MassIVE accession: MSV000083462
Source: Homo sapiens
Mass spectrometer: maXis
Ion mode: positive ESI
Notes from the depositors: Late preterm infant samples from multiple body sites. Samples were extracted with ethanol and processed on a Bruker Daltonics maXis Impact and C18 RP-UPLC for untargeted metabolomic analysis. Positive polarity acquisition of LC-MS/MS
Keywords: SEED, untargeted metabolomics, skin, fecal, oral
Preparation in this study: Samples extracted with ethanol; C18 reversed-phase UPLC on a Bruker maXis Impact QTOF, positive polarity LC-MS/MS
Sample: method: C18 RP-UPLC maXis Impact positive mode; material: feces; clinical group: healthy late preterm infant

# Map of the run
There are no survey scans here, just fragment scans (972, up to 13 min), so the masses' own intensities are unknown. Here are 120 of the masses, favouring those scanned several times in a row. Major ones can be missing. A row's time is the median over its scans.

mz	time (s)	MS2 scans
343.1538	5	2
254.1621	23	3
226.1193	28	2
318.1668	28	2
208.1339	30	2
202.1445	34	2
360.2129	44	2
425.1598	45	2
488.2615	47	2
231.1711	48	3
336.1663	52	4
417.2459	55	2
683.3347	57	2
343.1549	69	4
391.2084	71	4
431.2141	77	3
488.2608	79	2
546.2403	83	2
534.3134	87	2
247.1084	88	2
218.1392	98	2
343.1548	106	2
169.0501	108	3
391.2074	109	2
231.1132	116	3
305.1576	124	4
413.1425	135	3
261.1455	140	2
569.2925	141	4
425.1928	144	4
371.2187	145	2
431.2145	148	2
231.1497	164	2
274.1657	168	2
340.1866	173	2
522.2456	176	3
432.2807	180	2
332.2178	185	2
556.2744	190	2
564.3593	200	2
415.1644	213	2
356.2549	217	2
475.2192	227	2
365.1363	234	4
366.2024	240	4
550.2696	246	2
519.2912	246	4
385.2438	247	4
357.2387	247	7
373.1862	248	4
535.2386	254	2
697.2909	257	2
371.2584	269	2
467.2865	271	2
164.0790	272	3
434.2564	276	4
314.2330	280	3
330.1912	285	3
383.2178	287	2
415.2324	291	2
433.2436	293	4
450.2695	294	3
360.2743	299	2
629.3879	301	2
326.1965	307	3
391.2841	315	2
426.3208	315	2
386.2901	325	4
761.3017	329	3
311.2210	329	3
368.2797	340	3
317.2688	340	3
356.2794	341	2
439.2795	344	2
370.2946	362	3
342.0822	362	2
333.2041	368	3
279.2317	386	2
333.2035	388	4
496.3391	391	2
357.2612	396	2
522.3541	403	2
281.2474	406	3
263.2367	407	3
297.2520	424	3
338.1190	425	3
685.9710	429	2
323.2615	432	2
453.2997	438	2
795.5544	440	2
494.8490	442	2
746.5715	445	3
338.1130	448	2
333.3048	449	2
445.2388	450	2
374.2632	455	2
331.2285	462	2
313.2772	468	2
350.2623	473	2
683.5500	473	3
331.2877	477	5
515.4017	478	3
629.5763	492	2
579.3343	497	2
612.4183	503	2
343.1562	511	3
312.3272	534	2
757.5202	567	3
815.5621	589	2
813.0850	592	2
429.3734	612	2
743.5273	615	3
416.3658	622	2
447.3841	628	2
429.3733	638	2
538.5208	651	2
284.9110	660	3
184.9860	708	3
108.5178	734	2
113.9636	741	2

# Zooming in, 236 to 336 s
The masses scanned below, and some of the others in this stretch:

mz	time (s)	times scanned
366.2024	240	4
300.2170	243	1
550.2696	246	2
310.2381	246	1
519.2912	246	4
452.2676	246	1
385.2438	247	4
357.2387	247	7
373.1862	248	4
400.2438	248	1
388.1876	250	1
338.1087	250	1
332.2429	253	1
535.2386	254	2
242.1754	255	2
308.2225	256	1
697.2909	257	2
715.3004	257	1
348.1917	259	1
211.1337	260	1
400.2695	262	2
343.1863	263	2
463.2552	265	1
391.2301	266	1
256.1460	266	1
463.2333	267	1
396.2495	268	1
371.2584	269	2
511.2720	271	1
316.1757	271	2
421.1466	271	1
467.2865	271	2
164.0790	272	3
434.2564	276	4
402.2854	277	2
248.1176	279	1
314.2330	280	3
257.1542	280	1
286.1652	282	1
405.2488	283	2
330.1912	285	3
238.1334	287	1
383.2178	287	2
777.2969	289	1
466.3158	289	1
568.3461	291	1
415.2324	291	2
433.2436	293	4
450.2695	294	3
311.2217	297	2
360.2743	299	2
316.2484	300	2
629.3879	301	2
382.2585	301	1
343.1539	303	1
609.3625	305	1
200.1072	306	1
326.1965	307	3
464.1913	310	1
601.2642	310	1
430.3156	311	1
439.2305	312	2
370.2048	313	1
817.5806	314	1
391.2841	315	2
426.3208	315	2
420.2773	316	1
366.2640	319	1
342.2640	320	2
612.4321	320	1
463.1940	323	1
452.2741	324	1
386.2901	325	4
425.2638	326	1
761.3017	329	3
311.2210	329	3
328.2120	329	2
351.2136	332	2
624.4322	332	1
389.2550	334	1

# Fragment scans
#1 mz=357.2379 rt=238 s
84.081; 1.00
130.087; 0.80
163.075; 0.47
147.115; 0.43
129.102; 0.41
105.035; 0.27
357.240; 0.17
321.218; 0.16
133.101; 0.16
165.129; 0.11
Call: C18H33N2O5+; most likely C18H32N2O5 as [M+H]+. No structure assigned. Class: Carboxylic acids and derivatives.
Peak formulas, by exact mass: 357.240 = C18H33N2O5+ precursor; 321.218 = C18H29N2O3+ (loss of 2 H2O); 163.075 = C10H11O2+; 133.101 = C10H13+; 130.087 = C6H12NO2+; 129.102 = C6H13N2O+; 105.035 = C7H5O+; 84.081 = C5H10N+

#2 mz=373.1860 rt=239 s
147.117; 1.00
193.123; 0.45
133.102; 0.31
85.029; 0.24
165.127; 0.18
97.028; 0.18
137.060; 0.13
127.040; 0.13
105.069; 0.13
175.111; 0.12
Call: Composition C18H29O8+; not identified further.
Peak formulas, by exact mass: 193.123 = C12H17O2+ (loss of C6H12O6); 175.111 = C12H15O+ (loss of C6H14O7); 165.127 = C11H17O+; 147.117 = C11H15+; 137.060 = C8H9O2+; 133.102 = C10H13+; 127.040 = C6H7O3+; 105.069 = C8H9+; 97.028 = C5H5O2+; 85.029 = C4H5O2+

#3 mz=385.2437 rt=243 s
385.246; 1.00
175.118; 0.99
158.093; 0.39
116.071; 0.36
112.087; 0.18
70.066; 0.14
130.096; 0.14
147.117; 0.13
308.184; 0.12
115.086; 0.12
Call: C18H33N4O5+; most likely C18H32N4O5 as [M+H]+. No structure assigned. Class: Carboxylic acids and derivatives.
Peak formulas, by exact mass: 385.246 = C18H33N4O5+ precursor; 308.184 = C17H26NO4+ (loss of CH7N3O); 175.118 = C6H15N4O2+; 158.093 = C6H12N3O2+; 147.117 = C11H15+; 130.096 = C5H12N3O+; 116.071 = C5H10NO2+; 115.086 = C5H11N2O+; 112.087 = C5H10N3+; 70.066 = C4H8N+

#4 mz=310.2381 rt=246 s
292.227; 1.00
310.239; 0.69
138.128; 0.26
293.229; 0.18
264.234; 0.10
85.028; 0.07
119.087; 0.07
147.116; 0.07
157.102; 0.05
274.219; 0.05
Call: Composition C18H32NO3+; not identified further.
Peak formulas, by exact mass: 310.239 = C18H32NO3+ precursor; 292.227 = C18H30NO2+ (loss of H2O); 264.234 = C17H30NO+ (loss of CH2O2); 157.102 = C12H13+; 147.116 = C11H15+ (loss of C7H17NO3); 138.128 = C9H16N+ (loss of C9H16O3); 119.087 = C9H11+ (loss of C9H21NO3); 85.028 = C4H5O2+

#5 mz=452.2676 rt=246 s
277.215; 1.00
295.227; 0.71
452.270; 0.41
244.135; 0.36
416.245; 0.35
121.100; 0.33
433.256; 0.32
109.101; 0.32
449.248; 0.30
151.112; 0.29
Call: Losses from the precursor: 2 H2O to 416.245. Candidate ion formulas, none certain: C21H42NO7S+, score 0.38. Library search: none.

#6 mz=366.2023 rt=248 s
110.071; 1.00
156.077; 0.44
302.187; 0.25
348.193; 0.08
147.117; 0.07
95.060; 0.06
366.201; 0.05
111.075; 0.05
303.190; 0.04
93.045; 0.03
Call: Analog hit: a known compound | CCCCCCCCCC(=O)N=C(Cc1c[nH]cn1)C(=O)O | [M+H]+ | delta +58.0055 | +C2H2O2. Likely C18H27N3O5, observed as [M+H]+. The scaffold is a hypothesis.
Peak formulas, by exact mass: 366.201 = C18H28N3O5+ precursor; 348.193 = C18H26N3O4+ (loss of H2O); 156.077 = C6H10N3O2+; 110.071 = C5H8N3+; 95.060 = C5H7N2+; 93.045 = C5H5N2+

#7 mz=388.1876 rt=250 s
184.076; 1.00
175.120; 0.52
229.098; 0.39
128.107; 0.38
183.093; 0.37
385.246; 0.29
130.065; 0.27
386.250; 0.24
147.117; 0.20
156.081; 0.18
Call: By mass alone: 156.081 C11H10N+, 147.117 C11H15+, 130.065 C9H8N+. Candidate ion formulas, none certain: C20H26N3O5+, score 0.26. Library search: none.

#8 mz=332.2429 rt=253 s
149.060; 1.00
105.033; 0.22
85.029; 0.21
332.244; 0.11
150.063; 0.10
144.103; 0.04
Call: Composition C17H34NO5+; not identified further.
Peak formulas, by exact mass: 332.244 = C17H34NO5+ precursor; 149.060 = C9H9O2+; 144.103 = C7H14NO2+ (loss of C10H20O3); 105.033 = C7H5O+; 85.029 = C4H5O2+

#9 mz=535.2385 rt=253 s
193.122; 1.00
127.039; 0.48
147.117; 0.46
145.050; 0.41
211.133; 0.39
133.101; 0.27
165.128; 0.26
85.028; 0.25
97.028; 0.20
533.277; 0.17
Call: Composition C24H39O13+; not identified further.
Peak formulas, by exact mass: 211.133 = C12H19O3+; 193.122 = C12H17O2+; 165.128 = C11H17O+; 147.117 = C11H15+; 145.050 = C6H9O4+; 133.101 = C10H13+; 127.039 = C6H7O3+; 97.028 = C5H5O2+; 85.028 = C4H5O2+

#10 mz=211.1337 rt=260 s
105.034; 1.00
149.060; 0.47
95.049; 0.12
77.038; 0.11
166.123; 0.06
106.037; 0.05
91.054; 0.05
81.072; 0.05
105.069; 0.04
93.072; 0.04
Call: C12H19O3+; most likely C12H18O3 as [M+H]+. No structure assigned.
Peak formulas, by exact mass: 149.060 = C9H9O2+; 105.069 = C8H9+ (loss of C4H10O3); 105.034 = C7H5O+; 95.049 = C6H7O+ (loss of C6H12O2); 91.054 = C7H7+ (loss of C5H12O3); 77.038 = C6H5+ (loss of C6H14O3)

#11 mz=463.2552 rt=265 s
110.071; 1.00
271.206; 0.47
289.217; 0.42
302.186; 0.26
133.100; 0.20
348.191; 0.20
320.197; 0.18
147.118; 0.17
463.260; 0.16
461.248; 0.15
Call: By mass alone: 147.118 C11H15+. Candidate ion formulas, none certain: C22H39O10+, score 0.45. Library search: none.

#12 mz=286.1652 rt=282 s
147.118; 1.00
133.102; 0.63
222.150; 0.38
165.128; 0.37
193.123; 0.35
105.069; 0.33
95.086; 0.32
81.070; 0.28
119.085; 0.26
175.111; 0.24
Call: A weak lead: FA 12:2;O2 amide of glycine, C14H23NO5, [M+H]+.
Peak formulas, by exact mass: 222.150 = C13H20NO2+ (loss of CH2O2 + H2O); 193.123 = C12H17O2+ (loss of C2H7NO3); 175.111 = C12H15O+; 165.128 = C11H17O+ (loss of C3H7NO4); 147.118 = C11H15+ (loss of C3H9NO5); 133.102 = C10H13+ (loss of C4H11NO5); 119.085 = C9H11+ (loss of C5H13NO5); 105.069 = C8H9+ (loss of C6H15NO5); 95.086 = C7H11+ (loss of C7H13NO5); 81.070 = C6H9+

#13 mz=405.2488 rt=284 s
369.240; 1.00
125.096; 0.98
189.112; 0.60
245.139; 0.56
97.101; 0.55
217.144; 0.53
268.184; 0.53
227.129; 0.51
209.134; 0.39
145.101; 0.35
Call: Composition C20H37O8+; not identified further. A better scan would help confirm this.
Peak formulas, by exact mass: 245.139 = C12H21O5+ (loss of C8H16O3); 227.129 = C12H19O4+ (loss of C8H18O4); 217.144 = C11H21O4+ (loss of C9H16O4); 209.134 = C16H17+; 189.112 = C9H17O4+; 145.101 = C11H13+; 125.096 = C8H13O+; 97.101 = C7H13+

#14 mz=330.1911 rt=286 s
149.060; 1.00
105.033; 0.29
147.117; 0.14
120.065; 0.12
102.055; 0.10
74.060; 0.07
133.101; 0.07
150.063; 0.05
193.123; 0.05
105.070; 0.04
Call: C16H28NO6+; most likely C16H24O6 as [M+NH4]+. No structure assigned.
Structure candidates for C16H24O6 [M+NH4]+, most likely first: 2-[2-[2-(2-methoxyethoxy)ethoxy]ethoxy]ethyl benzoate, COCCOCCOCCOCCOC(=O)c1ccccc1, p=46%; something else, p=54%
Peak formulas, by exact mass: 193.123 = C12H17O2+ (loss of C4H11NO4); 149.060 = C9H9O2+; 147.117 = C11H15+ (loss of C5H13NO6); 133.101 = C10H13+ (loss of C6H15NO6); 105.033 = C7H5O+

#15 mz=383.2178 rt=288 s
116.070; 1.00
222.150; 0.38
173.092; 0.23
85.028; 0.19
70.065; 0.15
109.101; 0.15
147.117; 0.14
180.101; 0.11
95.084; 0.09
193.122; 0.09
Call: C19H31N2O6+; most likely C19H30N2O6 as [M+H]+. No structure assigned.
Peak formulas, by exact mass: 222.150 = C13H20NO2+ (loss of C6H11NO4); 193.122 = C12H17O2+ (loss of C7H14N2O4); 180.101 = C10H14NO2+; 173.092 = C7H13N2O3+; 147.117 = C11H15+; 116.070 = C5H10NO2+; 109.101 = C8H13+; 95.084 = C7H11+; 85.028 = C4H5O2+; 70.065 = C4H8N+

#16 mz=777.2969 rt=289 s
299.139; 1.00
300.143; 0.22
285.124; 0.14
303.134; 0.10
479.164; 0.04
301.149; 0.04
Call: C39H45N4O13+; most likely C39H44N4O13 as [M+H]+. No structure assigned. Class: Tetrapyrroles and derivatives.
Peak formulas, by exact mass: 303.134 = C16H19N2O4+; 299.139 = C17H19N2O3+; 285.124 = C16H17N2O3+

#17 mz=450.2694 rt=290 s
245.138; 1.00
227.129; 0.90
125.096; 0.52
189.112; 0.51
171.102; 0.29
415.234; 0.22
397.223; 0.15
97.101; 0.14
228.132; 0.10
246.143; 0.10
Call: Tentative composition C21H40NO9+.
Peak formulas, by exact mass: 415.234 = C21H35O8+ (loss of H2O + NH3); 397.223 = C21H33O7+ (loss of 2 H2O + NH3); 245.138 = C12H21O5+; 227.129 = C12H19O4+; 189.112 = C9H17O4+; 171.102 = C9H15O3+; 125.096 = C8H13O+; 97.101 = C7H13+

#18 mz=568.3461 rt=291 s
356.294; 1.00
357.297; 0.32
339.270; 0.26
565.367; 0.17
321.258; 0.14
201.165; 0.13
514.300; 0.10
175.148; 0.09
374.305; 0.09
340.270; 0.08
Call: C30H50NO9+; most likely C30H49NO9 as [M+H]+. No structure assigned.
Structure candidates for C30H49NO9 [M+H]+, most likely first: CC(CCC(N)=O)C1CCC2C3C(O)CC4CC(OC5OC(C(=O)O)C(O)C(O)C5O)CCC4(C)C3CCC12C (in silico), p=17%; something else, p=83%
Peak formulas, by exact mass: 514.300 = C26H44NO9+ (loss of C4H6); 374.305 = C24H40NO2+ (loss of C6H10O7); 356.294 = C24H38NO+; 339.270 = C24H35O+; 201.165 = C15H21+; 175.148 = C13H19+

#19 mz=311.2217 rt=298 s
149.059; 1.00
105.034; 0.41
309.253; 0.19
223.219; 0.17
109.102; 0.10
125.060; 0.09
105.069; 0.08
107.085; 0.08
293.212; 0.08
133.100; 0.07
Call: Composition C18H31O4+; not identified further. A better scan would help confirm this.
Peak formulas, by exact mass: 293.212 = C18H29O3+ (loss of H2O); 149.059 = C9H9O2+; 133.100 = C10H13+ (loss of C8H18O4); 125.060 = C7H9O2+ (loss of C11H22O2); 109.102 = C8H13+; 107.085 = C8H11+; 105.069 = C8H9+; 105.034 = C7H5O+

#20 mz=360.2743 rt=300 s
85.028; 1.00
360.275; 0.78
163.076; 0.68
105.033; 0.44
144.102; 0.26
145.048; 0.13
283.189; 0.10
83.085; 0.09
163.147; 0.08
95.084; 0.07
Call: [M+H]+ of CAR 12:0;O, C19H37NO5 (rule-based lipid annotation).
Peak formulas, by exact mass: 360.275 = C19H38NO5+ precursor; 283.189 = C16H27O4+; 163.147 = C12H19+; 163.076 = C10H11O2+; 145.048 = C6H9O4+; 144.102 = C7H14NO2+; 105.033 = C7H5O+; 95.084 = C7H11+; 85.028 = C4H5O2+; 83.085 = C6H11+

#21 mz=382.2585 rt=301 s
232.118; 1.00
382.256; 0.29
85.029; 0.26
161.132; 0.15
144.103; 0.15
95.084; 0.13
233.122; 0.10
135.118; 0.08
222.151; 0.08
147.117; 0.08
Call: Elutes with scan 20, and together they fit one molecule, C19H37NO5, as [M+H]+ there and [M+Na]+ here. Going by this scan only: A weak lead: CAR 14:3;O, C21H35NO5, [M+H]+.
Peak formulas, by exact mass: 382.256 = C21H36NO5+ precursor; 232.118 = C10H18NO5+ (loss of C11H18); 222.151 = C13H20NO2+ (loss of C8H16O3); 161.132 = C12H17+; 147.117 = C11H15+; 144.103 = C7H14NO2+; 135.118 = C10H15+; 95.084 = C7H11+; 85.029 = C4H5O2+

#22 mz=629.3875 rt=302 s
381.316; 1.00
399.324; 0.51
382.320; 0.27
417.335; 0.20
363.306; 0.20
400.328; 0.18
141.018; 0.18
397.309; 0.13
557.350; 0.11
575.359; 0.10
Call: C33H57O11+; most likely C33H56O11 as [M+H]+. No structure assigned.

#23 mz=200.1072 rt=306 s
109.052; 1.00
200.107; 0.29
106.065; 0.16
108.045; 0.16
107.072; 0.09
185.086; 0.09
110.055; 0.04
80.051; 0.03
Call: Tentatively 3-(4-methylanilino)phenol, Cc1ccc(Nc2cccc(O)c2)cc1 or a related isomer (C13H13NO, [M+H]+).
Peak formulas, by exact mass: 200.107 = C13H14NO+ precursor; 108.045 = C6H6NO+ (loss of C7H8); 106.065 = C7H8N+ (loss of C6H6O)

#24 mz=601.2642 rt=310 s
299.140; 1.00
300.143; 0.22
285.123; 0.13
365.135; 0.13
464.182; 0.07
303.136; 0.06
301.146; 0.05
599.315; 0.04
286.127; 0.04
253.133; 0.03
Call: C33H37N4O7+; most likely C33H36N4O7 as [M+H]+. No structure assigned. Class: Tetrapyrroles and derivatives.
Structure candidates for C33H36N4O7 [M+H]+, most likely first: C=CC1=C(C)C(=Cc2[nH]c(Cc3[nH]c(C=C4NC(=O)C(C)=C4C=C)c(C)c3CCC(=O)O)c(CCC(=O)O)c2C)[NH+]([O-])C1=O, p=10%; C=CC1=C(C)C(=Cc2[nH]c(Cc3[nH]c(C=C4NC(=O)C(C)=C4C4CO4)c(C)c3CCC(=O)O)c(CCC(=O)O)c2C)NC1=O (in silico), p=7%; C=CC1=C(C)C(=O)NC1=Cc1[nH]c(Cc2[nH]c(C=C3NC(=O)C(C4CO4)=C3C)c(C)c2CCC(=O)O)c(CCC(=O)O)c1C (in silico), p=3%; something else, p=80%
Peak formulas, by exact mass: 365.135 = C17H21N2O7+; 299.140 = C17H19N2O3+; 285.123 = C16H17N2O3+

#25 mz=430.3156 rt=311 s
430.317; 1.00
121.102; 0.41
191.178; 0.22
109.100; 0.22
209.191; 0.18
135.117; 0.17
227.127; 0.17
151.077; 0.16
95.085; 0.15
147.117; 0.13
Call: Composition C23H44NO6+; not identified further. A better scan would help confirm this.
Peak formulas, by exact mass: 430.317 = C23H44NO6+ precursor; 227.127 = C12H19O4+; 209.191 = C14H25O+; 191.178 = C14H23+; 147.117 = C11H15+; 135.117 = C10H15+; 121.102 = C9H13+; 95.085 = C7H11+

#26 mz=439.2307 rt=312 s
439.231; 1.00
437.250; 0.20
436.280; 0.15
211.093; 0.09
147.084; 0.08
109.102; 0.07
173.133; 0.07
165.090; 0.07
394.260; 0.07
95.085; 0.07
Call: By mass alone: 173.133 C13H17+, 109.102 C8H13+. Formula: undetermined. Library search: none.

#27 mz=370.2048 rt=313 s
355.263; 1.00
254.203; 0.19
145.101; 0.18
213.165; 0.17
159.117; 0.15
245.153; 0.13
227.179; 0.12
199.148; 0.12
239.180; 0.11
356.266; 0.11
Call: Composition C19H32NO4S+; not identified further. A better scan would help confirm this. Much of the strong signal is not assigned to this ion.

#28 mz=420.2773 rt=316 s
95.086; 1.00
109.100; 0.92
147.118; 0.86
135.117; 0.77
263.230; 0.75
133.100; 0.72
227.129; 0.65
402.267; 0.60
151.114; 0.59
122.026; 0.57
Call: Tentative composition C24H38NO5+.
Peak formulas, by exact mass: 402.267 = C24H36NO4+ (loss of H2O); 227.129 = C12H19O4+ (loss of C12H19NO); 147.118 = C11H15+; 135.117 = C10H15+; 133.100 = C10H13+; 109.100 = C8H13+; 95.086 = C7H11+

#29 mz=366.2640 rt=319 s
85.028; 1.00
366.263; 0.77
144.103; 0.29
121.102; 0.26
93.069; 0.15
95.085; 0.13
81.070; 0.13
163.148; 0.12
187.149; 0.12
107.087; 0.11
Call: A weak lead: CAR 14:3, C21H35NO4, [M+H]+.
Peak formulas, by exact mass: 366.263 = C21H36NO4+ precursor; 187.149 = C14H19+ (loss of C7H17NO4); 163.148 = C12H19+; 144.103 = C7H14NO2+; 121.102 = C9H13+; 107.087 = C8H11+; 95.085 = C7H11+; 93.069 = C7H9+; 85.028 = C4H5O2+; 81.070 = C6H9+

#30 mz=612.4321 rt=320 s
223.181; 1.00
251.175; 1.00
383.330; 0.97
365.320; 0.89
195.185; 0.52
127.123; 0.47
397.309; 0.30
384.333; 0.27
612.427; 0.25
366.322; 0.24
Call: By mass alone: 127.123 C7H15N2+. Formula: undetermined. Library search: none.

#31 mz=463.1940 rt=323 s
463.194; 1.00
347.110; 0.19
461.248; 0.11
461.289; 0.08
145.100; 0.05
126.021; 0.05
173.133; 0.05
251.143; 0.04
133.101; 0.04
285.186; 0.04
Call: Tentative composition C22H32NaO9+. A better scan would help confirm this.
Peak formulas, by exact mass: 463.194 = C22H32NaO9+ precursor; 347.110 = C16H20NaO7+ (loss of C6H12O2); 285.186 = C19H25O2+ (loss of C3H7NaO7); 251.143 = C18H19O+; 173.133 = C13H17+; 145.100 = C11H13+; 133.101 = C10H13+

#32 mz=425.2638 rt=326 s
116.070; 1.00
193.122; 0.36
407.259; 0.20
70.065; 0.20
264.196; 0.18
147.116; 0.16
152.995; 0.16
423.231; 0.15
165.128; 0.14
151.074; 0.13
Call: By mass alone: 116.070 C5H10NO2+, 70.065 C4H8N+. Formula: undetermined. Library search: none.

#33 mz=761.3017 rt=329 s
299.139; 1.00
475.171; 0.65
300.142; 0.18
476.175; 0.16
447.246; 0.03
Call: Tentatively Bilirubin glucuronide, C=CC1=C(C)C(=Cc2[nH]c(Cc3[nH]c(C=C4NC(=O)C(C)=C4C=C)c(C)c3CCC(=O)O)c(CCC(=O)OC3OC(C(=O)O)C(O)C(O)C3O)c2C)NC1=O or a related isomer (C39H44N4O12, [M+H]+). Class: Tetrapyrroles and derivatives.
Structure candidates for C39H44N4O12 [M+H]+, most likely first: Bilirubin glucuronide, C=CC1=C(C)C(=Cc2[nH]c(Cc3[nH]c(C=C4NC(=O)C(C)=C4C=C)c(C)c3CCC(=O)O)c(CCC(=O)OC3OC(C(=O)O)C(O)C(O)C3O)c2C)NC1=O, p=23%; mono(glucosyluronic acid)bilirubin, C=CC1=C(C)C(=Cc2[nH]c(Cc3[nH]c(C=C4NC(=O)C(C)=C4C=C)c(C)c3CCC(=O)OC3OC(C(=O)O)C(O)C(O)C3O)c(CCC(=O)O)c2C)NC1=O, p=21%; C=CC1=C(C)C(=Cc2[nH]c(Cc3[nH]c(C=C4NC(=O)C(C)=C4C=C)c(C)c3CCC(=O)O)c(CCC(=O)OC3C(O)C(O)OC(C(=O)O)C3O)c2C)NC1=O, p=3%; C=CC1=C(C)C(=Cc2[nH]c(Cc3[nH]c(C=C4NC(=O)C(C)=C4C=C)c(C)c3CCC(=O)O)c(CCC(=O)OC3C(O)OC(C(=O)O)C(O)C3O)c2C)NC1=O, p=3%; something else, p=50%
Peak formulas, by exact mass: 299.139 = C17H19N2O3+

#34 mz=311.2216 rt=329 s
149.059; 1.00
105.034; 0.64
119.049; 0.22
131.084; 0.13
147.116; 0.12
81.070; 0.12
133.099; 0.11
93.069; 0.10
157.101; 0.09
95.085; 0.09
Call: Composition C18H31O4+; not identified further. A better scan would help confirm this.
Peak formulas, by exact mass: 157.101 = C12H13+; 149.059 = C9H9O2+; 147.116 = C11H15+ (loss of C7H16O4); 119.049 = C8H7O+; 105.034 = C7H5O+; 95.085 = C7H11+; 93.069 = C7H9+; 81.070 = C6H9+

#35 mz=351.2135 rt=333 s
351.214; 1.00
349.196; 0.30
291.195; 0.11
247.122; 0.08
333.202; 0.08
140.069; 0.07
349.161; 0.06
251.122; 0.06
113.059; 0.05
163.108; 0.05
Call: Composition C20H31O5+; not identified further. A better scan would help confirm this.

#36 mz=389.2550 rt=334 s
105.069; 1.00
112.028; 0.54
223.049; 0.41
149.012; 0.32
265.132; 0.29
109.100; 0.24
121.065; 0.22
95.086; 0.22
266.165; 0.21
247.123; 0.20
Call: By mass alone: 95.086 C7H11+. Formula: undetermined. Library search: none.

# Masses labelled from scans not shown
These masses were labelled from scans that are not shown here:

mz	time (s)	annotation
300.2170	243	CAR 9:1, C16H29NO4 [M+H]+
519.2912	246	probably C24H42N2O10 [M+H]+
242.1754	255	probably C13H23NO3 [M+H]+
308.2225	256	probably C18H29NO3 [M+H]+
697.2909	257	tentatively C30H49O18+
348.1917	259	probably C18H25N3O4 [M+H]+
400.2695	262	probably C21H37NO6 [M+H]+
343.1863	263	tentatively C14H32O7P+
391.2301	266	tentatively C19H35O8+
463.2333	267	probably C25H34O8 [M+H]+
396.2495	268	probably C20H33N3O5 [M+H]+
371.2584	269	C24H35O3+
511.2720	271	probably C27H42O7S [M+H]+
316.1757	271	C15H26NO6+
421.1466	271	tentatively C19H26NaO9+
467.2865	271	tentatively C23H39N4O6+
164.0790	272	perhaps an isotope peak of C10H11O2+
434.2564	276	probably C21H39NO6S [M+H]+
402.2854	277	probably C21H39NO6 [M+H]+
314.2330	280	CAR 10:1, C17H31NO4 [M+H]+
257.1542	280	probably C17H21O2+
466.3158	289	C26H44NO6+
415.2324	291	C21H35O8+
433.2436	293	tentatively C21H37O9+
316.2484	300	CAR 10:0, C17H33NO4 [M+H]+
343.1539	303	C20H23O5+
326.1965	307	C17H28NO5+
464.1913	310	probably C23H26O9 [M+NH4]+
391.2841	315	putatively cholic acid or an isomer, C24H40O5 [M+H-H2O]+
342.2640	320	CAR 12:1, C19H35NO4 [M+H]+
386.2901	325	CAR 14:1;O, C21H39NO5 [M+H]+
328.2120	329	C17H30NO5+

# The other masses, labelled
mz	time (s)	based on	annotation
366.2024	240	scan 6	probably C18H27N3O5 [M+H]+
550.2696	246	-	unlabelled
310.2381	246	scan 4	C18H32NO3+
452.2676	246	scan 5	unlabelled
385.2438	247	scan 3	probably C18H32N4O5 [M+H]+
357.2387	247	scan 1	probably C18H32N2O5 [M+H]+
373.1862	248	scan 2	C18H29O8+
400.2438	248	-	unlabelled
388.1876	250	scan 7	unlabelled
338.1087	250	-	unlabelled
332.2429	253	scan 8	C17H34NO5+
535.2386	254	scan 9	C24H39O13+
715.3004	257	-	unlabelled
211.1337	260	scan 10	probably C12H18O3 [M+H]+
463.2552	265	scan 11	unlabelled
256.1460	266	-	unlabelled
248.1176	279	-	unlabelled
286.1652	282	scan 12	tentatively FA 12:2;O2 amide of glycine, C14H23NO5 [M+H]+
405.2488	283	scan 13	probably C20H37O8+
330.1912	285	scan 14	probably C16H24O6 [M+NH4]+
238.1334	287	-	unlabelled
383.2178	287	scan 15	probably C19H30N2O6 [M+H]+
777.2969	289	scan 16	probably C39H44N4O13 [M+H]+
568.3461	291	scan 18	probably C30H49NO9 [M+H]+
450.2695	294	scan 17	tentatively C21H40NO9+
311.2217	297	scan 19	probably C18H31O4+
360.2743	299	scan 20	CAR 12:0;O, C19H37NO5 [M+H]+
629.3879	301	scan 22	probably C33H56O11 [M+H]+
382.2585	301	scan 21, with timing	tentatively CAR 14:3;O, C21H35NO5 [M+H]+, though it may just be [M+Na]+ of the molecule that gives 360.2743 (CAR 12:0;O)
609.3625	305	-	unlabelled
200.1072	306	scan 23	tentatively 3-(4-methylanilino)phenol or an isomer, C13H13NO [M+H]+
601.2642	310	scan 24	probably C33H36N4O7 [M+H]+
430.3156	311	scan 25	probably C23H44NO6+
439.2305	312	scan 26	unlabelled
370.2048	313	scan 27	probably C19H32NO4S+ (the spectrum may be mixed)
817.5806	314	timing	probably [2M+H]+ of the molecule that gives 391.2841 (putatively cholic acid or an isomer)
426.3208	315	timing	probably [M+NH4]+ of the molecule that gives 391.2841 (putatively cholic acid or an isomer)
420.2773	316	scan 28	tentatively C24H38NO5+
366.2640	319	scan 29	tentatively CAR 14:3, C21H35NO4 [M+H]+
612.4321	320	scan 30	unlabelled
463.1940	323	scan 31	tentatively C22H32NaO9+
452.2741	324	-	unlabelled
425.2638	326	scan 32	unlabelled
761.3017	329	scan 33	tentatively Bilirubin glucuronide or an isomer, C39H44N4O12 [M+H]+
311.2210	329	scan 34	probably C18H31O4+
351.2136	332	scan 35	probably C20H31O5+
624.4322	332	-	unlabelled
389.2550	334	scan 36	unlabelled

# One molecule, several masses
- At 315 s, 3 masses probably come from one molecule, putatively cholic acid or an isomer (C24H40O5): 391.2841 [M+H-H2O]+, 426.3208 [M+NH4]+ and 817.5806 [2M+H]+.